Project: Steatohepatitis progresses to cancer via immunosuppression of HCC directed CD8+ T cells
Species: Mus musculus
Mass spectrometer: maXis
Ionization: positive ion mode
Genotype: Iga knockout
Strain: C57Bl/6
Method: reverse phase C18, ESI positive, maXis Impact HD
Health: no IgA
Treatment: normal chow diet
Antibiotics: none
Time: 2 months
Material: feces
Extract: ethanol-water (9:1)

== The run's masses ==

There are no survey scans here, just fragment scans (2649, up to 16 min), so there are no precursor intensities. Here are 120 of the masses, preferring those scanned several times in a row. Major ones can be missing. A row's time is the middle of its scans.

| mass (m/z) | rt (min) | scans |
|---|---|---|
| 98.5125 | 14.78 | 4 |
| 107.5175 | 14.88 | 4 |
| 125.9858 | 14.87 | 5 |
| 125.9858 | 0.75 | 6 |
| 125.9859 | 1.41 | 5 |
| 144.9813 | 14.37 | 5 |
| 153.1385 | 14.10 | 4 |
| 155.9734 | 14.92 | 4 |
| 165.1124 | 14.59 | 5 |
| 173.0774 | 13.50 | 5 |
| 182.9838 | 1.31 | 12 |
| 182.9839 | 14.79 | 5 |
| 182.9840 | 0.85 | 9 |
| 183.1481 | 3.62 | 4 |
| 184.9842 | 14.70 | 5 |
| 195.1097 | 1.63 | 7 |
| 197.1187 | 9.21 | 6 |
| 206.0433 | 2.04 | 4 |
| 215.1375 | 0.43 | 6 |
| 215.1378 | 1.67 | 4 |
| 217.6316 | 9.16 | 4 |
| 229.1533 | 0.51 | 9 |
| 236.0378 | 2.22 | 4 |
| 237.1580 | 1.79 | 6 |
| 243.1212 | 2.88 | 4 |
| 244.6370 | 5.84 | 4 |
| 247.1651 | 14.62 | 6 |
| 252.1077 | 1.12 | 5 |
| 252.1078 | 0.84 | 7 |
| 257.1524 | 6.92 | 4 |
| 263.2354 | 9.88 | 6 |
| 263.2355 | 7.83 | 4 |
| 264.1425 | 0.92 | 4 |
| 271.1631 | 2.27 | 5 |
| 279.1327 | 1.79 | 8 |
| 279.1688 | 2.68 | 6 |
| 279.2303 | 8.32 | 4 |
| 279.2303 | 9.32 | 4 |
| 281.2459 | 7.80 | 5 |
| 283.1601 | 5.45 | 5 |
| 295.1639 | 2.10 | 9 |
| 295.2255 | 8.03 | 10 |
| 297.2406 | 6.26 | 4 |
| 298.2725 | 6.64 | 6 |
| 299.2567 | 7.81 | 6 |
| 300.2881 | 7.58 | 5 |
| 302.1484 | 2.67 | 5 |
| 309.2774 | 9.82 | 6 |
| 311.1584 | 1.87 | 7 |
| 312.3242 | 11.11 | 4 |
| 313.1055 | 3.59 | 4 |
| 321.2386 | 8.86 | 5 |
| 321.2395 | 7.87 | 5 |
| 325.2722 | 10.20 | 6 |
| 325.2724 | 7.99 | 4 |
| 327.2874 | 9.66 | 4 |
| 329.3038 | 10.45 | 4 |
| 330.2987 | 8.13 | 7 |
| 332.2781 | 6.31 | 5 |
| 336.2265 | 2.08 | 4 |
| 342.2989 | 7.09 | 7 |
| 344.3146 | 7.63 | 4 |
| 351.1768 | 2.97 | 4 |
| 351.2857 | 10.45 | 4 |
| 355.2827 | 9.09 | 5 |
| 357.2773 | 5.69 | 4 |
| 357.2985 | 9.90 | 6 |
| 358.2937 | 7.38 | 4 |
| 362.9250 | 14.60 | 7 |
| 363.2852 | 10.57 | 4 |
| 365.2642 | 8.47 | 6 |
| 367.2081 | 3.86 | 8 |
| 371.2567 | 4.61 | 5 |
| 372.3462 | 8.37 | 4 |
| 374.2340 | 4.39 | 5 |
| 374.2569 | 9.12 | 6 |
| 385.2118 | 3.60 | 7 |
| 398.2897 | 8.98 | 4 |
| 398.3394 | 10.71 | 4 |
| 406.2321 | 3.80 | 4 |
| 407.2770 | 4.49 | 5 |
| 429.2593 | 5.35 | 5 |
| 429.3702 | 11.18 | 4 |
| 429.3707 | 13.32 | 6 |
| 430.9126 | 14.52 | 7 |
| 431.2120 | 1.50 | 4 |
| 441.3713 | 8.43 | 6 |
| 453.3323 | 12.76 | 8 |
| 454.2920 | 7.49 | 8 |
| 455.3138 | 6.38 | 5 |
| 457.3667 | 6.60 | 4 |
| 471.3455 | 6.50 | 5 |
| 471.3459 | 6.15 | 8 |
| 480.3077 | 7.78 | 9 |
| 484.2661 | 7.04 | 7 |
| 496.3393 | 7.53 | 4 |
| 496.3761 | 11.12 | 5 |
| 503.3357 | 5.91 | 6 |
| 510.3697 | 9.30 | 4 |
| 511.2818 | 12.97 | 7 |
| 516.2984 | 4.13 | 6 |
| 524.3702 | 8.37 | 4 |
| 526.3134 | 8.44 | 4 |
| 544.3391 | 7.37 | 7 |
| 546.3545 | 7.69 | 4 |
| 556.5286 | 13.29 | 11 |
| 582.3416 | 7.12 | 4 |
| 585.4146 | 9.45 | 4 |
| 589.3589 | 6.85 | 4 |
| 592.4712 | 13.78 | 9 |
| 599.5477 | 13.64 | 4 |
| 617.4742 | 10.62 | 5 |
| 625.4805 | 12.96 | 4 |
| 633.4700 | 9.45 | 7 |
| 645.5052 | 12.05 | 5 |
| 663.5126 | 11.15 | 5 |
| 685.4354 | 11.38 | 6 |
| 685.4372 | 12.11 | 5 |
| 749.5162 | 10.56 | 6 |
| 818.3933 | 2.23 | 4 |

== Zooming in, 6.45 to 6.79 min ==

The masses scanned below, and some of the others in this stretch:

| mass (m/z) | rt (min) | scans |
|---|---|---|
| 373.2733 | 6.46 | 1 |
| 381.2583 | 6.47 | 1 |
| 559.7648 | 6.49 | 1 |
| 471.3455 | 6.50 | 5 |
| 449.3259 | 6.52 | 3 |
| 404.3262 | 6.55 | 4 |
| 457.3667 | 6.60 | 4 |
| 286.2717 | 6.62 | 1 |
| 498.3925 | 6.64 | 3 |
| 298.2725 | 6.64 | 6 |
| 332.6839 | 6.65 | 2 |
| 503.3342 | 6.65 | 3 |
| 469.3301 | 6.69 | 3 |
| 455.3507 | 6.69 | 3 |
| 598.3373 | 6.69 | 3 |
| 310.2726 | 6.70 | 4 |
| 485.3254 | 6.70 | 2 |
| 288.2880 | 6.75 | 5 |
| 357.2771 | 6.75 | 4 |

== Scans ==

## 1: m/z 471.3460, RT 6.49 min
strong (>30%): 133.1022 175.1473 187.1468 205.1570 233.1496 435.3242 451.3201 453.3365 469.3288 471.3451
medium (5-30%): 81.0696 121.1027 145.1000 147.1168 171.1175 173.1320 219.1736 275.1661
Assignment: C30H47O4+; most likely C30H46O4 as [M+H]+. No structure assigned.
Structure candidates for C30H46O4 [M+H]+, most likely first: C=C(C)C1CCC2(C(=O)O)CCC3(C)C(CCC4C5(C)CCC(=O)C(C)(C)C5C(O)CC43C)C12: 18% | not listed: 82%
Peak assignments: m/z 81.0696 C6H9+ | m/z 145.1000 C11H13+ | m/z 147.1168 C11H15+ | m/z 171.1175 C13H15+ | m/z 173.1320 C13H17+ | m/z 175.1473 C13H19+ | m/z 187.1468 C14H19+ | m/z 205.1570 C14H21O+ | m/z 219.1736 C15H23O+ | m/z 435.3242 C30H43O2+ | m/z 453.3365 C30H45O3+ | m/z 471.3451 precursor

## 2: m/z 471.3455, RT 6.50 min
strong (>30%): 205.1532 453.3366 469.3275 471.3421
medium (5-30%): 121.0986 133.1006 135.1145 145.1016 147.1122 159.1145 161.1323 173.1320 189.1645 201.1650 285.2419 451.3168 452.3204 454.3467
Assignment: C30H47O4+; most likely C30H46O4 as [M+H]+. No structure assigned.
Structure candidates for C30H46O4 [M+H]+, most likely first: C=C(C)C1CCC2(C(=O)O)CCC3(C)C(CCC4C5(C)CCC(=O)C(C)(C)C5C(O)CC43C)C12: 18% | not listed: 82%
Peak assignments: m/z 133.1006 C10H13+ | m/z 135.1145 C10H15+ | m/z 145.1016 C11H13+ | m/z 159.1145 C12H15+ | m/z 161.1323 C12H17+ | m/z 173.1320 C13H17+ | m/z 189.1645 C14H21+ | m/z 285.2419 C17H33O3+ | m/z 453.3366 C30H45O3+ | m/z 471.3421 precursor

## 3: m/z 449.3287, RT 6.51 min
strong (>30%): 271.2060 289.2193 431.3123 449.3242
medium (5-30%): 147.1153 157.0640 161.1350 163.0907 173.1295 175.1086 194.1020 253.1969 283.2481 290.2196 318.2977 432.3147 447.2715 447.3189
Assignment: Ion formula probably C27H45O5+. This scan alone may not settle the call.

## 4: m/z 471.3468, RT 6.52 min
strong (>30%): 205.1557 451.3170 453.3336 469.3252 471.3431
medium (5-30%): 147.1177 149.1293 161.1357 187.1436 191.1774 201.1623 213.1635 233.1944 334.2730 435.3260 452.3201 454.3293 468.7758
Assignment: Ion formula probably C30H47O4+.

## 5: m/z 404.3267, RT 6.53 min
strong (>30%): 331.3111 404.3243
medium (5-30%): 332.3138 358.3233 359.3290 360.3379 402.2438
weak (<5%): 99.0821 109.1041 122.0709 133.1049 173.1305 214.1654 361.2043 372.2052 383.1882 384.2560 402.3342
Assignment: C24H42N3O2+; most likely C24H41N3O2 as [M+H]+. No structure assigned. Likely class: Carboxylic acids and derivatives. This scan alone may not settle the call.
Structure candidates for C24H41N3O2 [M+H]+, most likely first: CCCCCCCCC=CCCCCCCCC1NC(C(=O)O)Cc2[nH]cnc21 (in silico): 16% | not listed: 84%
Peak assignments: m/z 122.0709 C6H8N3+ | m/z 173.1305 C13H17+ | m/z 331.3111 C22H39N2+ | m/z 358.3233 C23H40N3+ | m/z 360.3379 C23H42N3+ | m/z 404.3243 precursor

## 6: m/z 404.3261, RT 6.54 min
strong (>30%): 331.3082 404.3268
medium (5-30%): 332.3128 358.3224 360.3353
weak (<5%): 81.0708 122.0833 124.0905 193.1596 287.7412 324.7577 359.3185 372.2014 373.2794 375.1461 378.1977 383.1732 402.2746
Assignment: C24H42N3O2+; most likely C24H41N3O2 as [M+H]+. No structure assigned. Likely class: Carboxylic acids and derivatives. This scan alone may not settle the call.
Structure candidates for C24H41N3O2 [M+H]+, most likely first: CCCCCCCCC=CCCCCCCCC1NC(C(=O)O)Cc2[nH]cnc21 (in silico): 18% | not listed: 82%
Peak assignments: m/z 81.0708 C6H9+ | m/z 193.1596 C13H21O+ | m/z 331.3082 C22H39N2+ | m/z 358.3224 C23H40N3+ | m/z 360.3353 C23H42N3+ | m/z 373.2794 C23H37N2O2+ | m/z 404.3268 precursor

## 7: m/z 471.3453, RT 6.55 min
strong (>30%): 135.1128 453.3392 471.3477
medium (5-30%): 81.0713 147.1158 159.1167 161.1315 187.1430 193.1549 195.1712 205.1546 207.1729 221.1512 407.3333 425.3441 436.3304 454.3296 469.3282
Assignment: The ion is C30H47O4+.

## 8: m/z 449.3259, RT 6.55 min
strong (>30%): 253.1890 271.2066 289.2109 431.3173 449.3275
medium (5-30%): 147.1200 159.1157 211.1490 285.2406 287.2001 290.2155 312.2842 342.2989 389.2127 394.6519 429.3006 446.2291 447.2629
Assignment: Ion formula probably C27H45O5+. This scan alone may not settle the call.

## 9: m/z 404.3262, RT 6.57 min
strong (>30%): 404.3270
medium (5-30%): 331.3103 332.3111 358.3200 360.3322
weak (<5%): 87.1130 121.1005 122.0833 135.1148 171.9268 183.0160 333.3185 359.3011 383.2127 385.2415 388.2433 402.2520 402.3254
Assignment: C24H42N3O2+; most likely C24H41N3O2 as [M+H]+. No structure assigned. Likely class: Carboxylic acids and derivatives. This scan alone may not settle the call.
Structure candidates for C24H41N3O2 [M+H]+, most likely first: CCCCCCCCC=CCCCCCCCC1NC(C(=O)O)Cc2[nH]cnc21 (in silico): 18% | not listed: 82%
Peak assignments: m/z 121.1005 C9H13+ | m/z 135.1148 C10H15+ | m/z 331.3103 C22H39N2+ | m/z 358.3200 C23H40N3+ | m/z 359.3011 C23H39N2O+ | m/z 360.3322 C23H42N3+ | m/z 404.3270 precursor

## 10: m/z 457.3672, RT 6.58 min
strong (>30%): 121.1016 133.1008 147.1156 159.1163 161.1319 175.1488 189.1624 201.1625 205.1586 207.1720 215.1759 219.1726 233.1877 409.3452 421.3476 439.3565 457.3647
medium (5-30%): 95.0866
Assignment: C30H49O3+; most likely C30H48O3 as [M+H]+. No structure assigned.
Peak assignments: m/z 95.0866 C7H11+ | m/z 121.1016 C9H13+ | m/z 133.1008 C10H13+ | m/z 147.1156 C11H15+ | m/z 159.1163 C12H15+ | m/z 161.1319 C12H17+ | m/z 175.1488 C13H19+ | m/z 189.1624 C14H21+ | m/z 201.1625 C15H21+ | m/z 205.1586 C14H21O+ | m/z 207.1720 C14H23O+ | m/z 219.1726 C15H23O+ | m/z 233.1877 C16H25O+ | m/z 409.3452 C29H45O+ | m/z 421.3476 C30H45O+ | m/z 439.3565 C30H47O2+ | m/z 457.3647 precursor

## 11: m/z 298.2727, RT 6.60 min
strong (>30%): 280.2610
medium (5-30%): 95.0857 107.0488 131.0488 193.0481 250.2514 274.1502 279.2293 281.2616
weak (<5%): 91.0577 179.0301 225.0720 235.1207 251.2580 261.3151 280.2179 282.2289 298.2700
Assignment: C18H36NO2+; most likely C18H35NO2 as [M+H]+. No structure assigned.
Peak assignments: m/z 95.0857 C7H11+ | m/z 107.0488 C7H7O+ | m/z 250.2514 C17H32N+ | m/z 280.2610 C18H34NO+ | m/z 298.2700 precursor

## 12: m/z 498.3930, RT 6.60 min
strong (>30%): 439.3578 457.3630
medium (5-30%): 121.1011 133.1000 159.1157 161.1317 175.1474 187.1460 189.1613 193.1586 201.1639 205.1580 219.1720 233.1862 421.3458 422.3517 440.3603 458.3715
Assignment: Ion formula probably C32H52NO3+.
Peak assignments: m/z 121.1011 C9H13+ | m/z 133.1000 C10H13+ | m/z 159.1157 C12H15+ | m/z 161.1317 C12H17+ | m/z 175.1474 C13H19+ | m/z 187.1460 C14H19+ | m/z 189.1613 C14H21+ | m/z 193.1586 C13H21O+ | m/z 201.1639 C15H21+ | m/z 205.1580 C14H21O+ | m/z 219.1720 C15H23O+ | m/z 421.3458 C30H45O+ | m/z 439.3578 C30H47O2+ | m/z 457.3630 C30H49O3+

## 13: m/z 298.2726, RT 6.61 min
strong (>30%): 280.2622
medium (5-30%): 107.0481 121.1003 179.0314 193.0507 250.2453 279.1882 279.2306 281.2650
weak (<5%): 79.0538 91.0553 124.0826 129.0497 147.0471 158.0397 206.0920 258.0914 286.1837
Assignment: C18H36NO2+; most likely C18H35NO2 as [M+H]+. No structure assigned.
Peak assignments: m/z 91.0553 C7H7+ | m/z 107.0481 C7H7O+ | m/z 121.1003 C9H13+ | m/z 280.2622 C18H34NO+

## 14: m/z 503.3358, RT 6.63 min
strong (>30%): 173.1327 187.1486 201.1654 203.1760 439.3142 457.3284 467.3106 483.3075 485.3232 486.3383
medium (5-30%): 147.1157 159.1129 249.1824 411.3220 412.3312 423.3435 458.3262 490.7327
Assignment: The ion is C30H47O6+.

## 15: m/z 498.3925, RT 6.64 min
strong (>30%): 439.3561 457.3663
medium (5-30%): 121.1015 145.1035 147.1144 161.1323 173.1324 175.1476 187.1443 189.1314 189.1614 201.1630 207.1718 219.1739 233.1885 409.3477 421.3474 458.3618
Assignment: Ion formula probably C32H52NO3+.
Peak assignments: m/z 121.1015 C9H13+ | m/z 147.1144 C11H15+ | m/z 161.1323 C12H17+ | m/z 173.1324 C13H17+ | m/z 175.1476 C13H19+ | m/z 189.1614 C14H21+ | m/z 201.1630 C15H21+ | m/z 207.1718 C14H23O+ | m/z 219.1739 C15H23O+ | m/z 233.1885 C16H25O+ | m/z 409.3477 C29H45O+ | m/z 421.3474 C30H45O+ | m/z 439.3561 C30H47O2+ | m/z 457.3663 C30H49O3+ | m/z 458.3618 C29H48NO3+

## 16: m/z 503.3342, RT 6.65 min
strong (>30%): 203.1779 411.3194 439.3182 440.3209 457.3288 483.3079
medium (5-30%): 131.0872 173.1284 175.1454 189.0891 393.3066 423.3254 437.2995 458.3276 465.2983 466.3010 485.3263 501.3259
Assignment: The ion is C30H47O6+.
Peak assignments: m/z 175.1454 C13H19+ | m/z 189.0891 C12H13O2+ | m/z 203.1779 C15H23+ | m/z 411.3194 C28H43O2+ | m/z 423.3254 C29H43O2+ | m/z 437.2995 C29H41O3+ | m/z 439.3182 C29H43O3+ | m/z 457.3288 C29H45O4+ | m/z 485.3263 C30H45O5+

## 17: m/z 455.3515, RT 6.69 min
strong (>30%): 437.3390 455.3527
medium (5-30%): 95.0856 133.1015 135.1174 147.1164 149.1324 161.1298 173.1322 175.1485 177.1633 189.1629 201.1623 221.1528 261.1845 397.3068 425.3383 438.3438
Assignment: The ion is C30H47O3+.
Peak assignments: m/z 95.0856 C7H11+ | m/z 133.1015 C10H13+ | m/z 135.1174 C10H15+ | m/z 147.1164 C11H15+ | m/z 149.1324 C11H17+ | m/z 173.1322 C13H17+ | m/z 175.1485 C13H19+ | m/z 177.1633 C13H21+ | m/z 189.1629 C14H21+ | m/z 201.1623 C15H21+ | m/z 221.1528 C14H21O2+ | m/z 261.1845 C17H25O2+ | m/z 397.3068 C27H41O2+ | m/z 425.3383 C29H45O2+ | m/z 437.3390 C30H45O2+ | m/z 455.3527 precursor

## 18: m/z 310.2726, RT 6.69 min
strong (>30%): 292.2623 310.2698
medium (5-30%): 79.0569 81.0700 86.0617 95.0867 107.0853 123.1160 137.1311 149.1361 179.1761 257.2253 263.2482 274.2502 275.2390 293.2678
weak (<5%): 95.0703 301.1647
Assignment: The ion is C19H36NO2+.
Peak assignments: m/z 81.0700 C6H9+ | m/z 107.0853 C8H11+ | m/z 123.1160 C9H15+ | m/z 137.1311 C10H17+ | m/z 257.2253 C19H29+ | m/z 274.2502 C19H32N+ | m/z 292.2623 C19H34NO+ | m/z 310.2698 precursor

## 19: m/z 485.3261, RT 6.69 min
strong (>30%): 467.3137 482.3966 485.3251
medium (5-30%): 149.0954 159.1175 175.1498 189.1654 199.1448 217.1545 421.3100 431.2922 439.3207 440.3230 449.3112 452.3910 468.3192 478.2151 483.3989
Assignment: Ion formula probably C30H45O5+.
Peak assignments: m/z 149.0954 C10H13O+ | m/z 159.1175 C12H15+ | m/z 421.3100 C29H41O2+ | m/z 431.2922 C30H39O2+ | m/z 439.3207 C29H43O3+ | m/z 467.3137 C30H43O4+ | m/z 485.3251 precursor

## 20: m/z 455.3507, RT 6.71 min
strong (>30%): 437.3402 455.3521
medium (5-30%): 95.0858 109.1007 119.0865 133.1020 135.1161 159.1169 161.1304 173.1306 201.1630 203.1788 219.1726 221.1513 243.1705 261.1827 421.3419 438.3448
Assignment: The ion is C30H47O3+.
Peak assignments: m/z 95.0858 C7H11+ | m/z 109.1007 C8H13+ | m/z 119.0865 C9H11+ | m/z 133.1020 C10H13+ | m/z 135.1161 C10H15+ | m/z 159.1169 C12H15+ | m/z 161.1304 C12H17+ | m/z 173.1306 C13H17+ | m/z 201.1630 C15H21+ | m/z 203.1788 C15H23+ | m/z 219.1726 C15H23O+ | m/z 221.1513 C14H21O2+ | m/z 243.1705 C17H23O+ | m/z 261.1827 C17H25O2+ | m/z 437.3402 C30H45O2+ | m/z 455.3521 precursor

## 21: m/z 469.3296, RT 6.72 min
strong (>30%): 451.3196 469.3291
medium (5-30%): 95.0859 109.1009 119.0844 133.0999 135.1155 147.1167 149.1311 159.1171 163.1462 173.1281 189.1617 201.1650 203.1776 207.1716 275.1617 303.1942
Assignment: The ion is C30H45O4+.
Peak assignments: m/z 95.0859 C7H11+ | m/z 109.1009 C8H13+ | m/z 119.0844 C9H11+ | m/z 133.0999 C10H13+ | m/z 135.1155 C10H15+ | m/z 147.1167 C11H15+ | m/z 149.1311 C11H17+ | m/z 159.1171 C12H15+ | m/z 163.1462 C12H19+ | m/z 189.1617 C14H21+ | m/z 203.1776 C15H23+ | m/z 207.1716 C14H23O+ | m/z 275.1617 C17H23O3+ | m/z 303.1942 C19H27O3+ | m/z 451.3196 C30H43O3+ | m/z 469.3291 precursor

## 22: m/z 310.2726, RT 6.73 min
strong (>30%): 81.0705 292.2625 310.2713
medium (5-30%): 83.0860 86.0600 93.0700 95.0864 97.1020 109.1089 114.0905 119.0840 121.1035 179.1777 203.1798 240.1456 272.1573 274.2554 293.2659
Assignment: The ion is C19H36NO2+.
Peak assignments: m/z 81.0705 C6H9+ | m/z 83.0860 C6H11+ | m/z 86.0600 C4H8NO+ | m/z 93.0700 C7H9+ | m/z 95.0864 C7H11+ | m/z 97.1020 C7H13+ | m/z 114.0905 C6H12NO+ | m/z 119.0840 C9H11+ | m/z 179.1777 C13H23+ | m/z 292.2625 C19H34NO+ | m/z 310.2713 precursor

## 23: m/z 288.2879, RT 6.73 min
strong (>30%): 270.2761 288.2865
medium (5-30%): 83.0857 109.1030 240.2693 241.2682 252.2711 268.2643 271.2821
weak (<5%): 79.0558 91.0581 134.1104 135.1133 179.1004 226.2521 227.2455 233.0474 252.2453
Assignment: C17H38NO2+; most likely C17H37NO2 as [M+H]+. No structure assigned.
Peak assignments: m/z 83.0857 C6H11+ | m/z 226.2521 C15H32N+ | m/z 240.2693 C16H34N+ | m/z 270.2761 C17H36NO+ | m/z 288.2865 precursor

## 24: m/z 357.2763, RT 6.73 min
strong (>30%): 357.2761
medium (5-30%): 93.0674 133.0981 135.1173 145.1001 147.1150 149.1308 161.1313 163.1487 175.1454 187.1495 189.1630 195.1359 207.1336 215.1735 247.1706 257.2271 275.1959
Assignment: The ion is C24H37O2+.
Peak assignments: m/z 135.1173 C10H15+ | m/z 145.1001 C11H13+ | m/z 147.1150 C11H15+ | m/z 149.1308 C11H17+ | m/z 161.1313 C12H17+ | m/z 163.1487 C12H19+ | m/z 175.1454 C13H19+ | m/z 189.1630 C14H21+ | m/z 195.1359 C12H19O2+ | m/z 257.2271 C19H29+ | m/z 357.2761 precursor

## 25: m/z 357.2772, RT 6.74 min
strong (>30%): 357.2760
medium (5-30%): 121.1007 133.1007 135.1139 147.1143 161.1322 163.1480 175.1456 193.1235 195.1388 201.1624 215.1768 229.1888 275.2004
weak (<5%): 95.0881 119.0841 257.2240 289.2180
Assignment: The ion is C24H37O2+. Likely class: Steroids and steroid derivatives.
Peak assignments: m/z 119.0841 C9H11+ | m/z 121.1007 C9H13+ | m/z 133.1007 C10H13+ | m/z 161.1322 C12H17+ | m/z 163.1480 C12H19+ | m/z 175.1456 C13H19+ | m/z 195.1388 C12H19O2+ | m/z 201.1624 C15H21+ | m/z 215.1768 C16H23+ | m/z 257.2240 C19H29+ | m/z 275.2004 C18H27O2+ | m/z 357.2760 precursor

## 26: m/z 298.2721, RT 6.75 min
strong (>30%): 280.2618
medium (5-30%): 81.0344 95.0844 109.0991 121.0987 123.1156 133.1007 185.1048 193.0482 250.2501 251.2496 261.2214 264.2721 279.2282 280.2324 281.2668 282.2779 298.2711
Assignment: The ion is C18H36NO2+.
Peak assignments: m/z 81.0344 C5H5O+ | m/z 95.0844 C7H11+ | m/z 109.0991 C8H13+ | m/z 123.1156 C9H15+ | m/z 133.1007 C10H13+ | m/z 250.2501 C17H32N+ | m/z 280.2618 C18H34NO+

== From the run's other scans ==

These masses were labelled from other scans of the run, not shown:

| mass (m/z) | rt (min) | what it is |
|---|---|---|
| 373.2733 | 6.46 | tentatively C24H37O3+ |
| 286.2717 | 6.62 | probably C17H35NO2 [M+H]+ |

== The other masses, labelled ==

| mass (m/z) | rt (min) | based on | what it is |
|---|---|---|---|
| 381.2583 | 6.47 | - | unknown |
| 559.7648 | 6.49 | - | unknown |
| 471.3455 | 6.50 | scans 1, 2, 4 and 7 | probably C30H46O4 [M+H]+ |
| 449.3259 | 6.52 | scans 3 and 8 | tentatively C27H45O5+ |
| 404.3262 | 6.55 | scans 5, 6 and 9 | probably C24H41N3O2 [M+H]+ |
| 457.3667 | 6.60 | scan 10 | probably C30H48O3 [M+H]+ |
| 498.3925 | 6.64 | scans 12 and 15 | tentatively C32H52NO3+ |
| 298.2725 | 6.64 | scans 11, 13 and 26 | probably C18H35NO2 [M+H]+ |
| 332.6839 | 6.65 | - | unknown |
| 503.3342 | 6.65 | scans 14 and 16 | probably C30H47O6+ |
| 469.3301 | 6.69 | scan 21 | C30H45O4+ |
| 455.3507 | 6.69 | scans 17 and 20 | C30H47O3+ |
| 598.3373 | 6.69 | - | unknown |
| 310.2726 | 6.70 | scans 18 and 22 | C19H36NO2+ |
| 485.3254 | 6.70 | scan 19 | tentatively C30H45O5+ |
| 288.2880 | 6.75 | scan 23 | probably C17H37NO2 [M+H]+ |
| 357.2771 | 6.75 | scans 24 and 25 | C24H37O2+ |